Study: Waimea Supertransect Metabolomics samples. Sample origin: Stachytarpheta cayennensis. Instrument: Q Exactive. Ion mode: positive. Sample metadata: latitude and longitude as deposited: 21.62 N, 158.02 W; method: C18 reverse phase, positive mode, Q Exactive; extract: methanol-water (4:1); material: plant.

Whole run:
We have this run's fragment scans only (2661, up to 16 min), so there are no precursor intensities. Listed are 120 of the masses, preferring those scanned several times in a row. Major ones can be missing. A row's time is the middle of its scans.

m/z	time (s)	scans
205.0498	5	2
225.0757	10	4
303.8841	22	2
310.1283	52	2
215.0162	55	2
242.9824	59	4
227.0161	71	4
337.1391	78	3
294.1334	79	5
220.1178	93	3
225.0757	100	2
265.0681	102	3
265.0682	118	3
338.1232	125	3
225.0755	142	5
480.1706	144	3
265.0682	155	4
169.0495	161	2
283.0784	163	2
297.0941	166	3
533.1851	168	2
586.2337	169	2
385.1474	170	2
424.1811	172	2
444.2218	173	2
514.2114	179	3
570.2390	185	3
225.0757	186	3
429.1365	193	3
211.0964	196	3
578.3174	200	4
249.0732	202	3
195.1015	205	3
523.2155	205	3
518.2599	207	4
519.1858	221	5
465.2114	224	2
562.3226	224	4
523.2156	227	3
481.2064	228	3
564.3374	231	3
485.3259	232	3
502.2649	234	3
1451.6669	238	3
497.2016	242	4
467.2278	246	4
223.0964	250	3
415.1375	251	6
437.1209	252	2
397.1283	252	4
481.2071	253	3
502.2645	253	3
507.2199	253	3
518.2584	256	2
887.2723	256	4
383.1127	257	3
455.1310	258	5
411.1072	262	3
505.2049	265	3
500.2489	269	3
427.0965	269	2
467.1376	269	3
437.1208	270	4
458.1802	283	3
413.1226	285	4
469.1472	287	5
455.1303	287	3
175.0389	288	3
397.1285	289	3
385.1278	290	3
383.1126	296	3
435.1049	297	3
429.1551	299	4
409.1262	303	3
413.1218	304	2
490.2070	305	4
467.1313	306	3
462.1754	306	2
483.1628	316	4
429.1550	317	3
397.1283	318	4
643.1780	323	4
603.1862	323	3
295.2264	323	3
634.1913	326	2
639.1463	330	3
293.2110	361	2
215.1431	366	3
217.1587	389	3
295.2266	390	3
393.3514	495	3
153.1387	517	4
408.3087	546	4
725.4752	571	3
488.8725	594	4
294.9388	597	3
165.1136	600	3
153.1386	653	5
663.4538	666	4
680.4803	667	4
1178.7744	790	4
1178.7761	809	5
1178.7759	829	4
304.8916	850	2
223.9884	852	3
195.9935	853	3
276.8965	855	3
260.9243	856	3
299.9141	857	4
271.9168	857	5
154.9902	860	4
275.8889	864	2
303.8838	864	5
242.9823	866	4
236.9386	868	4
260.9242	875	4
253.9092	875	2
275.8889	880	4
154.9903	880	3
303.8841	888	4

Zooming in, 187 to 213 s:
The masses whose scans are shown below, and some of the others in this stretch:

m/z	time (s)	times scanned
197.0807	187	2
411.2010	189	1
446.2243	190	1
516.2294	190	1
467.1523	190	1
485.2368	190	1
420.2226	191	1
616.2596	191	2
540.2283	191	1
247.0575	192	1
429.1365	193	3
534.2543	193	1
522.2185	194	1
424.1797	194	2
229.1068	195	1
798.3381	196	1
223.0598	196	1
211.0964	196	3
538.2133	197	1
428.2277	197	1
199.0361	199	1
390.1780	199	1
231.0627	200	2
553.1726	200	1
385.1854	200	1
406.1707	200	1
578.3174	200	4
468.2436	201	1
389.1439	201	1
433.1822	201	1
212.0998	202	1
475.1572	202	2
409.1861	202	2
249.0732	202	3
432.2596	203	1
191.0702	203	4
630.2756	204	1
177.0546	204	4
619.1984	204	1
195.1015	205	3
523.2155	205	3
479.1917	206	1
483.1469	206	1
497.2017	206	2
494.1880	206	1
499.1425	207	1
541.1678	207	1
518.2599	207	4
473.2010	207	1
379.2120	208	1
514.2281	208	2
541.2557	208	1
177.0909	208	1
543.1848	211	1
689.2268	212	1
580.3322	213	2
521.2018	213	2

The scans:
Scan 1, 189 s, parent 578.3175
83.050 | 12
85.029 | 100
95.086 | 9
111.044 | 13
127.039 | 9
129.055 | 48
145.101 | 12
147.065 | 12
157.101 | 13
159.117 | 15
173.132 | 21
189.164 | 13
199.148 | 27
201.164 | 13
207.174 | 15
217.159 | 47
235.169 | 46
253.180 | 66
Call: Likely formula C27H44O12 ([M+NH4]+, ion C27H48NO12+).
Assigned peaks: 253.180 C15H25O3+; 235.169 C15H23O2+; 217.159 C15H21O+; 207.174 C14H23O+; 201.164 C15H21+; 199.148 C15H19+; 189.164 C14H21+; 173.132 C13H17+; 159.117 C12H15+; 157.101 C12H13+; 147.065 C6H11O4+; 145.101 C11H13+; 129.055 C6H9O3+; 127.039 C6H7O3+; 111.044 C6H7O2+; 95.086 C7H11+; 85.029 C4H5O2+; 83.050 C5H7O+

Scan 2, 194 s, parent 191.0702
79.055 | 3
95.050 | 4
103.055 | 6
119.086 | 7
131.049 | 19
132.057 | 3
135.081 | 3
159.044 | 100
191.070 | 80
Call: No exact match. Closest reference: Sinapyl alcohol, COc1cc(C=CCO)cc(OC)c1O ([M+H-H2O]+ 193.0859), shifted by -2.0157 (-H2). (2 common, 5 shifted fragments) That gives C11H11O3+. The scaffold is a hypothesis.
Assigned peaks: 191.070 precursor; 159.044 C10H7O2+ (CH4O lost); 135.081 C9H11O+ (C2O2 lost); 131.049 C9H7O+ (C2H4O2 lost); 119.086 C9H11+ (C2O3 lost); 103.055 C8H7+ (C3H4O3 lost); 95.050 C6H7O+ (C5H4O2 lost); 79.055 C6H7+ (C5H4O3 lost)

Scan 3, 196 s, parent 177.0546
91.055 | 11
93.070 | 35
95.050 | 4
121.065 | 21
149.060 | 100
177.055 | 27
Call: The ion is C10H9O3+.
Assigned peaks: 177.055 precursor; 149.060 C9H9O2+ (CO lost); 121.065 C8H9O+ (C2O2 lost); 95.050 C6H7O+ (C4H2O2 lost); 93.070 C7H9+ (C3O3 lost); 91.055 C7H7+ (C3H2O3 lost)

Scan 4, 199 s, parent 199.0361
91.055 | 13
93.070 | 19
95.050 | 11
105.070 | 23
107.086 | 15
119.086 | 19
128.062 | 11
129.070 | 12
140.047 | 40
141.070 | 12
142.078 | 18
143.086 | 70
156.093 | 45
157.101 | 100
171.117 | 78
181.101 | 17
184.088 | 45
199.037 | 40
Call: Ion formula probably C10H8NaO3+. May be an in-source fragment.

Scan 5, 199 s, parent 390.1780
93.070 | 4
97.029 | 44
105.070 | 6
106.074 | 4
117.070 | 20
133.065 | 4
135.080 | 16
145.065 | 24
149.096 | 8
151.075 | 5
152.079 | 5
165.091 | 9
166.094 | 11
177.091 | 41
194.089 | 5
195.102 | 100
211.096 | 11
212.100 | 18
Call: Small ions: 149.096 C10H13O+, 145.065 C10H9O+, 135.080 C9H11O+, 117.070 C9H9+, 105.070 C8H9+, 97.029 C5H5O2+. No confident formula. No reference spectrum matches.

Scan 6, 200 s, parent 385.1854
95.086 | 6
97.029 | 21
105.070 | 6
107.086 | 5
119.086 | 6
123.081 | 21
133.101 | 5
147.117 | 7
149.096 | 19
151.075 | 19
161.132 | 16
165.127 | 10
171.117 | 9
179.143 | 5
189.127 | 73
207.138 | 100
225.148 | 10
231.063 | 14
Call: Likely formula C19H28O8 ([M+H]+, ion C19H29O8+).
Assigned peaks: 225.148 C13H21O3+ (C6H8O5 lost); 207.138 C13H19O2+ (C6H10O6 lost); 189.127 C13H17O+ (C6H12O7 lost); 179.143 C12H19O+; 171.117 C13H15+; 165.127 C11H17O+; 161.132 C12H17+; 151.075 C9H11O2+; 149.096 C10H13O+; 147.117 C11H15+; 133.101 C10H13+; 123.081 C8H11O+; 119.086 C9H11+; 107.086 C8H11+; 105.070 C8H9+; 97.029 C5H5O2+; 95.086 C7H11+

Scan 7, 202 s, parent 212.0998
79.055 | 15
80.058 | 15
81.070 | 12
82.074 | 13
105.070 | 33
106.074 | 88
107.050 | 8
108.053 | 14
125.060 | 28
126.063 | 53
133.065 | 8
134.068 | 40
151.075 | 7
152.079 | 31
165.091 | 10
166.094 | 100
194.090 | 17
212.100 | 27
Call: The ion is C11H15O4+. The selected precursor is its M+1 isotope peak.

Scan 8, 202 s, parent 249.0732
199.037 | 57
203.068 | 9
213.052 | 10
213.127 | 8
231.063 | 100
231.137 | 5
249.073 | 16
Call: Tentatively Genipin, COC(=O)C1=COC(O)C2C(CO)=CCC12 (C11H14O5, [M+Na]+).
Assigned peaks: 249.073 precursor; 231.063 C11H12NaO4+ (H2O lost); 203.068 C10H12NaO3+ (CH2O2 lost)
Chance of each structure for C11H14O5 [M+Na]+: Genipin, COC(=O)C1=COC(O)C2C(CO)=CCC12 (0.58); COC(=O)C1=C2CCC(C)=C2C(O)OC1O (0.07); none of these (0.35)

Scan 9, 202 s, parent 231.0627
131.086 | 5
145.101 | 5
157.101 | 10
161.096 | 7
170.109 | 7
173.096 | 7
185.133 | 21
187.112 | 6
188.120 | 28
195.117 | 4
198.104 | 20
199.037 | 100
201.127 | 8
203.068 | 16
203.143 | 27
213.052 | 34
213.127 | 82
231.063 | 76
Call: Likely formula C11H12O4 ([M+Na]+, ion C11H12NaO4+).

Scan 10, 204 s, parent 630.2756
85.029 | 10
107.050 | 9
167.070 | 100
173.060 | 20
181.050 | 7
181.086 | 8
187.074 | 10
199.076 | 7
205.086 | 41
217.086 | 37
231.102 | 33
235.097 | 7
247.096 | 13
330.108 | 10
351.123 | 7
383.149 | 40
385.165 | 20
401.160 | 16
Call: Tentatively COc1cc(C(OC)C2COC(c3cc(OC)c(O)c(OC)c3)C2COC2OC(CO)C(O)C(O)C2O)cc(OC)c1O or a related isomer (C29H40O14, [M+NH4]+).
Assigned peaks: 247.096 C14H15O4+; 235.097 C13H15O4+; 231.102 C14H15O3+; 217.086 C13H13O3+; 205.086 C12H13O3+; 199.076 C13H11O2+; 181.086 C10H13O3+; 181.050 C9H9O4+; 173.060 C11H9O2+; 167.070 C9H11O3+; 107.050 C7H7O+; 85.029 C4H5O2+
Chance of each structure for C29H40O14 [M+NH4]+: COc1cc(C(OC)C2COC(c3cc(OC)c(O)c(OC)c3)C2COC2OC(CO)C(O)C(O)C2O)cc(OC)c1O (0.41); COc1cc(C2OCC(C(OC)c3cc(OC)c(OC4OC(CO)C(O)C(O)C4O)c(OC)c3)C2CO)cc(OC)c1O (in silico) (0.04); none of these (0.55)

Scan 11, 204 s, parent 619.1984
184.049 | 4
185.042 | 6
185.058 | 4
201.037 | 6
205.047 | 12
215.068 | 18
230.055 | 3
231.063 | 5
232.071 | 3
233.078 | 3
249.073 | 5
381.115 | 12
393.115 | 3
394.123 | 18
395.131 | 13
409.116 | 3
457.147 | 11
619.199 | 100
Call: Likely formula C28H36O14 ([M+Na]+, ion C28H36NaO14+).
Assigned peaks: 619.199 precursor; 457.147 C22H26NaO9+ (C6H10O5 lost); 394.123 C17H23NaO9+•; 249.073 C11H14NaO5+; 233.078 C11H14NaO4+; 232.071 C11H13NaO4+•; 231.063 C11H12NaO4+; 230.055 C11H11NaO4+•; 215.068 C11H12NaO3+; 205.047 C9H10NaO4+; 201.037 C6H10NaO6+; 185.058 C10H10NaO2+; 185.042 C6H10NaO5+; 184.049 C10H9NaO2+•

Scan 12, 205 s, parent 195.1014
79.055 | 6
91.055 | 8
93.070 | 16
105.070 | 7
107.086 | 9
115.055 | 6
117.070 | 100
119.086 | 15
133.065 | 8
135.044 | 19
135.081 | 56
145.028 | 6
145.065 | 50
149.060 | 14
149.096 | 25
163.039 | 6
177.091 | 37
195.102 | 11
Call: The ion is C11H15O3+.
Assigned peaks: 195.102 precursor; 177.091 C11H13O2+ (H2O lost); 149.096 C10H13O+ (CH2O2 lost); 149.060 C9H9O2+ (C2H6O lost); 145.065 C10H9O+; 135.081 C9H11O+ (C2H4O2 lost); 135.044 C8H7O2+ (C3H8O lost); 133.065 C9H9O+ (C2H6O2 lost); 119.086 C9H11+ (C2H4O3 lost); 117.070 C9H9+ (C2H6O3 lost); 115.055 C9H7+; 107.086 C8H11+ (C3H4O3 lost); 105.070 C8H9+ (C3H6O3 lost); 93.070 C7H9+ (C4H6O3 lost); 91.055 C7H7+ (C4H8O3 lost); 79.055 C6H7+ (C5H8O3 lost)

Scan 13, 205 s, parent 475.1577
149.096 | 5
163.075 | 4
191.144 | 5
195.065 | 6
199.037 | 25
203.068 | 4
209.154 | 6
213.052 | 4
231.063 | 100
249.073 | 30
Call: Elutes with scan 8, and together they fit one molecule, C11H14O5, as [M+Na]+ there and [2M+Na]+ here. The ion is then C22H28NaO10+.
Assigned peaks: 249.073 C11H14NaO5+; 231.063 C11H12NaO4+; 213.052 C11H10NaO3+; 209.154 C13H21O2+; 199.037 C10H8NaO3+; 195.065 C10H11O4+; 191.144 C13H19O+; 149.096 C10H13O+

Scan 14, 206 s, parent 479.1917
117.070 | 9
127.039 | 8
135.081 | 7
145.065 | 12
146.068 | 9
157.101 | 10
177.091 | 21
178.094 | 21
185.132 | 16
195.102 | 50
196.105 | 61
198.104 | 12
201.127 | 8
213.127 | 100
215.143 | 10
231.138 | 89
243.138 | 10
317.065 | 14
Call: The ion is C24H31O10+.
Assigned peaks: 317.065 C16H13O7+ (C8H18O3 lost); 243.138 C16H19O2+; 231.138 C15H19O2+; 215.143 C15H19O+; 213.127 C15H17O+; 201.127 C14H17O+; 198.104 C14H14O+•; 195.102 C11H15O3+; 185.132 C14H17+; 177.091 C11H13O2+; 157.101 C12H13+; 145.065 C10H9O+; 135.081 C9H11O+; 127.039 C6H7O3+; 117.070 C9H9+

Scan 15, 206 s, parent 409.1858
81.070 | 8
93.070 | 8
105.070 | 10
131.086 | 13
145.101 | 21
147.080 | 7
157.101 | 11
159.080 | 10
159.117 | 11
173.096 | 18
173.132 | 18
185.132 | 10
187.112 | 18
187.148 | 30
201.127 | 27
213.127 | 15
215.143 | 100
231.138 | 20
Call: The ion is C21H29O8+.
Assigned peaks: 231.138 C15H19O2+ (C6H10O6 lost); 215.143 C15H19O+ (C6H10O7 lost); 213.127 C15H17O+ (C6H12O7 lost); 201.127 C14H17O+; 187.148 C14H19+; 187.112 C13H15O+; 185.132 C14H17+; 173.132 C13H17+; 173.096 C12H13O+; 159.117 C12H15+; 159.080 C11H11O+; 157.101 C12H13+; 147.080 C10H11O+; 145.101 C11H13+; 131.086 C10H11+; 105.070 C8H9+; 93.070 C7H9+; 81.070 C6H9+

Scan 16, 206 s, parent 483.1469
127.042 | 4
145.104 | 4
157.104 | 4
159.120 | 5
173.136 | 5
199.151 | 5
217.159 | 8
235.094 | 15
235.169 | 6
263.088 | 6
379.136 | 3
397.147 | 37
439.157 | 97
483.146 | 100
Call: Likely formula C20H28O12 ([M+Na]+, ion C20H28NaO12+).
Assigned peaks: 483.146 precursor; 439.157 C19H28NaO10+ (CO2 lost); 397.147 C17H26NaO9+ (C3H2O3 lost); 235.169 C15H23O2+; 235.094 C11H16NaO4+; 217.159 C15H21O+

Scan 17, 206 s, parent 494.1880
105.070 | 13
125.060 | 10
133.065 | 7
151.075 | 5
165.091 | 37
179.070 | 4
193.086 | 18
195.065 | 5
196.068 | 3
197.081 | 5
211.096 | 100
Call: Likely formula C20H28O13 ([M+NH4]+, ion C20H32NO13+).
Assigned peaks: 211.096 C11H15O4+; 197.081 C10H13O4+; 195.065 C10H11O4+; 193.086 C11H13O3+; 165.091 C10H13O2+; 151.075 C9H11O2+; 133.065 C9H9O+; 125.060 C7H9O2+; 105.070 C8H9+

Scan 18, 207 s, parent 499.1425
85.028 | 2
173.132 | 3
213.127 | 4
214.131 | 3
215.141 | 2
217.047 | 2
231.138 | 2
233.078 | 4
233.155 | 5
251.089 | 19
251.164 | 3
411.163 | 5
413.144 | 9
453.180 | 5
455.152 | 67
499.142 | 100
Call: Elutes with scan 17, and together they fit one molecule, C20H28O13, as [M+NH4]+ there and [M+Na]+ here. That would make the ion C20H28NaO13+.
Assigned peaks: 499.142 precursor; 455.152 C19H28NaO11+ (CO2 lost); 413.144 C17H26NaO10+ (C3H2O3 lost); 411.163 C18H28NaO9+ (C2O4 lost); 251.164 C15H23O3+; 251.089 C11H16NaO5+; 233.155 C15H21O2+; 233.078 C11H14NaO4+; 213.127 C15H17O+; 173.132 C13H17+

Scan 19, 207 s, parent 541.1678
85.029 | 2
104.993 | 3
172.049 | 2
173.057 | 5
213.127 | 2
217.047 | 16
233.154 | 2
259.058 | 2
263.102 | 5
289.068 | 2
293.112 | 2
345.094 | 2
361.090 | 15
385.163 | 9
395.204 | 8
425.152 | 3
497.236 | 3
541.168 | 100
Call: Likely formula C26H30O11 ([M+Na]+, ion C26H30NaO11+).
Assigned peaks: 541.168 precursor; 385.163 C20H26NaO6+ (C6H4O5 lost); 361.090 C16H18NaO8+ (C10H12O3 lost); 345.094 C16H18NaO7+ (C10H12O4 lost); 259.058 C12H12NaO5+; 233.154 C15H21O2+; 217.047 C10H10NaO4+; 213.127 C15H17O+; 173.057 C9H10NaO2+; 172.049 C9H9NaO2+•; 85.029 C4H5O2+

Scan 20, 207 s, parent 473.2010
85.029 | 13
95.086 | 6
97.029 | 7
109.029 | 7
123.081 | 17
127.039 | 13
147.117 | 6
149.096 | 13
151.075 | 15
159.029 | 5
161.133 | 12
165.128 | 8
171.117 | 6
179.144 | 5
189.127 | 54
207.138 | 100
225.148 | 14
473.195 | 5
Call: The ion is C22H33O11+.
Assigned peaks: 225.148 C13H21O3+; 207.138 C13H19O2+; 189.127 C13H17O+; 179.144 C12H19O+; 171.117 C13H15+; 165.128 C11H17O+; 161.133 C12H17+; 159.029 C6H7O5+; 151.075 C9H11O2+; 149.096 C10H13O+; 147.117 C11H15+; 127.039 C6H7O3+; 123.081 C8H11O+; 109.029 C6H5O2+; 97.029 C5H5O2+; 95.086 C7H11+; 85.029 C4H5O2+

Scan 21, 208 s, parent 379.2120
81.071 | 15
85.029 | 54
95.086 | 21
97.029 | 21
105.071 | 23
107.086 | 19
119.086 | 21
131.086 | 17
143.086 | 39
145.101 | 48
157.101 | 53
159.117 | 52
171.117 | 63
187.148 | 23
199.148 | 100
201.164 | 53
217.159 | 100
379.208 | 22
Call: The ion is C21H31O6+.
Assigned peaks: 379.208 precursor; 217.159 C15H21O+ (C6H10O5 lost); 201.164 C15H21+ (C6H10O6 lost); 199.148 C15H19+ (C6H12O6 lost); 187.148 C14H19+ (C7H12O6 lost); 171.117 C13H15+; 159.117 C12H15+; 157.101 C12H13+; 145.101 C11H13+; 143.086 C11H11+; 131.086 C10H11+; 119.086 C9H11+; 107.086 C8H11+; 105.071 C8H9+; 97.029 C5H5O2+; 95.086 C7H11+; 85.029 C4H5O2+; 81.071 C6H9+

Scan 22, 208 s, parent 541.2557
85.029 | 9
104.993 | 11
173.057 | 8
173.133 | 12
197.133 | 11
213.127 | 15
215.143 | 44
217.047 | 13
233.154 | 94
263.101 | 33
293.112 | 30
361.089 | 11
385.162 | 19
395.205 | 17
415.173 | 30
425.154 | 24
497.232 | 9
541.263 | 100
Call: Small ions: 173.133 C13H17+. No confident formula. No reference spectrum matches.

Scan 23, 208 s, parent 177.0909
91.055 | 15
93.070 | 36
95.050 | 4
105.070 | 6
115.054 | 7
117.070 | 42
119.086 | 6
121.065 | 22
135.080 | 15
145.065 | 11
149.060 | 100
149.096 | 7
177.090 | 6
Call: The ion is C11H13O2+.
Assigned peaks: 177.090 precursor; 149.096 C10H13O+ (CO lost); 149.060 C9H9O2+ (C2H4 lost); 145.065 C10H9O+ (CH4O lost); 135.080 C9H11O+ (C2H2O lost); 121.065 C8H9O+ (C3H4O lost); 119.086 C9H11+ (C2H2O2 lost); 117.070 C9H9+ (C2H4O2 lost); 115.054 C9H7+ (C2H6O2 lost); 105.070 C8H9+ (C3H4O2 lost); 95.050 C6H7O+ (C5H6O lost); 93.070 C7H9+ (C4H4O2 lost); 91.055 C7H7+ (C4H6O2 lost)

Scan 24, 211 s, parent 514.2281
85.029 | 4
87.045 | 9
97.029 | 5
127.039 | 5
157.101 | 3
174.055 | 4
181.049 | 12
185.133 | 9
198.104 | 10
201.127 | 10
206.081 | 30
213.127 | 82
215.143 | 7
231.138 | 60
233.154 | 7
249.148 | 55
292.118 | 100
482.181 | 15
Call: The ion is C24H36NO11+.
Assigned peaks: 292.118 C15H18NO5+; 249.148 C15H21O3+; 233.154 C15H21O2+; 231.138 C15H19O2+; 215.143 C15H19O+; 213.127 C15H17O+; 206.081 C11H12NO3+; 201.127 C14H17O+; 198.104 C14H14O+•; 185.133 C14H17+; 181.049 C9H9O4+; 127.039 C6H7O3+; 97.029 C5H5O2+; 87.045 C4H7O2+

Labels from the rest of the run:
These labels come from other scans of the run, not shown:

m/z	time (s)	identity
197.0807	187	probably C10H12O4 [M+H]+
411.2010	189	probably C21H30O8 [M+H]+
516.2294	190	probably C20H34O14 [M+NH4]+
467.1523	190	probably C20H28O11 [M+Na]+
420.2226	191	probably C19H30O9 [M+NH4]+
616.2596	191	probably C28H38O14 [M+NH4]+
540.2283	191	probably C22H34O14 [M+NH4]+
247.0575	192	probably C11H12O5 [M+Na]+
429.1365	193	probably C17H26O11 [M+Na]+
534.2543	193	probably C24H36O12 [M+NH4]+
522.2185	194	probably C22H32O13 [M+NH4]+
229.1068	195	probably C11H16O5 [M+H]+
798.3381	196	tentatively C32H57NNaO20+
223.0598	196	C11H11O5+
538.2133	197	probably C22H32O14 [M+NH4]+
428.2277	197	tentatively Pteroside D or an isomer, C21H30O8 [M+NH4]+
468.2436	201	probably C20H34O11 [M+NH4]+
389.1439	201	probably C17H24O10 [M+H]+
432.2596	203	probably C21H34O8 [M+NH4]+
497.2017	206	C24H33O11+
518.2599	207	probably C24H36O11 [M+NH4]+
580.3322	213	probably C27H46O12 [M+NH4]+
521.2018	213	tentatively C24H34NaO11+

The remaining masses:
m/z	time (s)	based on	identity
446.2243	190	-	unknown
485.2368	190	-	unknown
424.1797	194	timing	probably [M+NH4]+ of the molecule that gives 429.1365 (C17H26O11)
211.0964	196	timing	probably [M+H-H2O]+ of the molecule that gives 229.1068 (C11H16O5)
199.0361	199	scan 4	tentatively C10H8NaO3+
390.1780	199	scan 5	unknown
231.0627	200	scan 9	probably C11H12O4 [M+Na]+
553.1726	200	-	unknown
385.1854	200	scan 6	probably C19H28O8 [M+H]+
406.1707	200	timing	probably [M+NH4]+ of the molecule that gives 389.1439 (C17H24O10)
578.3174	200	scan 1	probably C27H44O12 [M+NH4]+
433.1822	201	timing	probably [M+Na]+ of the molecule that gives 428.2277 (tentatively Pteroside D or an isomer)
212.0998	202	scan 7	perhaps an isotope peak of C11H15O4+
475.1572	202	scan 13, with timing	probably [2M+Na]+ of the molecule that gives 249.0732 (tentatively Genipin)
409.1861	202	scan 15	C21H29O8+
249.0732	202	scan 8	tentatively Genipin, C11H14O5 [M+Na]+
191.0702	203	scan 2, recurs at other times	C11H11O3+ (perhaps background, or a peak's tail)
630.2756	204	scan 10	tentatively COc1cc(C(OC)C2COC(c3cc(OC)c(O)c(OC)c3)C2COC2OC(CO)C(O)C(O)C2O)cc(OC)c1O or an isomer, C29H40O14 [M+NH4]+
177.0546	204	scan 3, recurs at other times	C10H9O3+ (perhaps background, or a peak's tail)
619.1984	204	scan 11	probably C28H36O14 [M+Na]+
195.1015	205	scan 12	C11H15O3+
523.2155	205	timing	probably [M+Na]+ of the molecule that gives 518.2599 (C24H36O11)
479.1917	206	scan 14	C24H31O10+
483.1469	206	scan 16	probably C20H28O12 [M+Na]+
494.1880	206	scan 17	probably C20H28O13 [M+NH4]+
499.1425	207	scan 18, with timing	probably [M+Na]+ of the molecule that gives 494.1880 (C20H28O13)
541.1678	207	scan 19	probably C26H30O11 [M+Na]+
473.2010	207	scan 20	C22H33O11+
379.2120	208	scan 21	C21H31O6+
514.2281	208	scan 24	C24H36NO11+
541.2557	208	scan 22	unknown
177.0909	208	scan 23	C11H13O2+
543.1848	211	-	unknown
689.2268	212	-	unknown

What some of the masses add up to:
- At 193 s, 2 masses probably come from one molecule, C17H26O11: 429.1365 [M+Na]+ and 424.1797 [M+NH4]+.
- At 195 s, 2 masses probably come from one molecule, C11H16O5: 229.1068 [M+H]+ and 211.0964 [M+H-H2O]+.
- At 197 s, 2 masses probably come from one molecule, tentatively Pteroside D or an isomer (C21H30O8): 428.2277 [M+NH4]+ and 433.1822 [M+Na]+.
- At 201 s, 2 masses probably come from one molecule, C17H24O10: 389.1439 [M+H]+ and 406.1707 [M+NH4]+.
- At 202 s, 2 masses probably come from one molecule, tentatively Genipin (C11H14O5): 249.0732 [M+Na]+ and 475.1572 [2M+Na]+.
- At 206 s, 2 masses probably come from one molecule, C20H28O13: 494.1880 [M+NH4]+ and 499.1425 [M+Na]+.
- At 207 s, 2 masses probably come from one molecule, C24H36O11: 518.2599 [M+NH4]+ and 523.2155 [M+Na]+.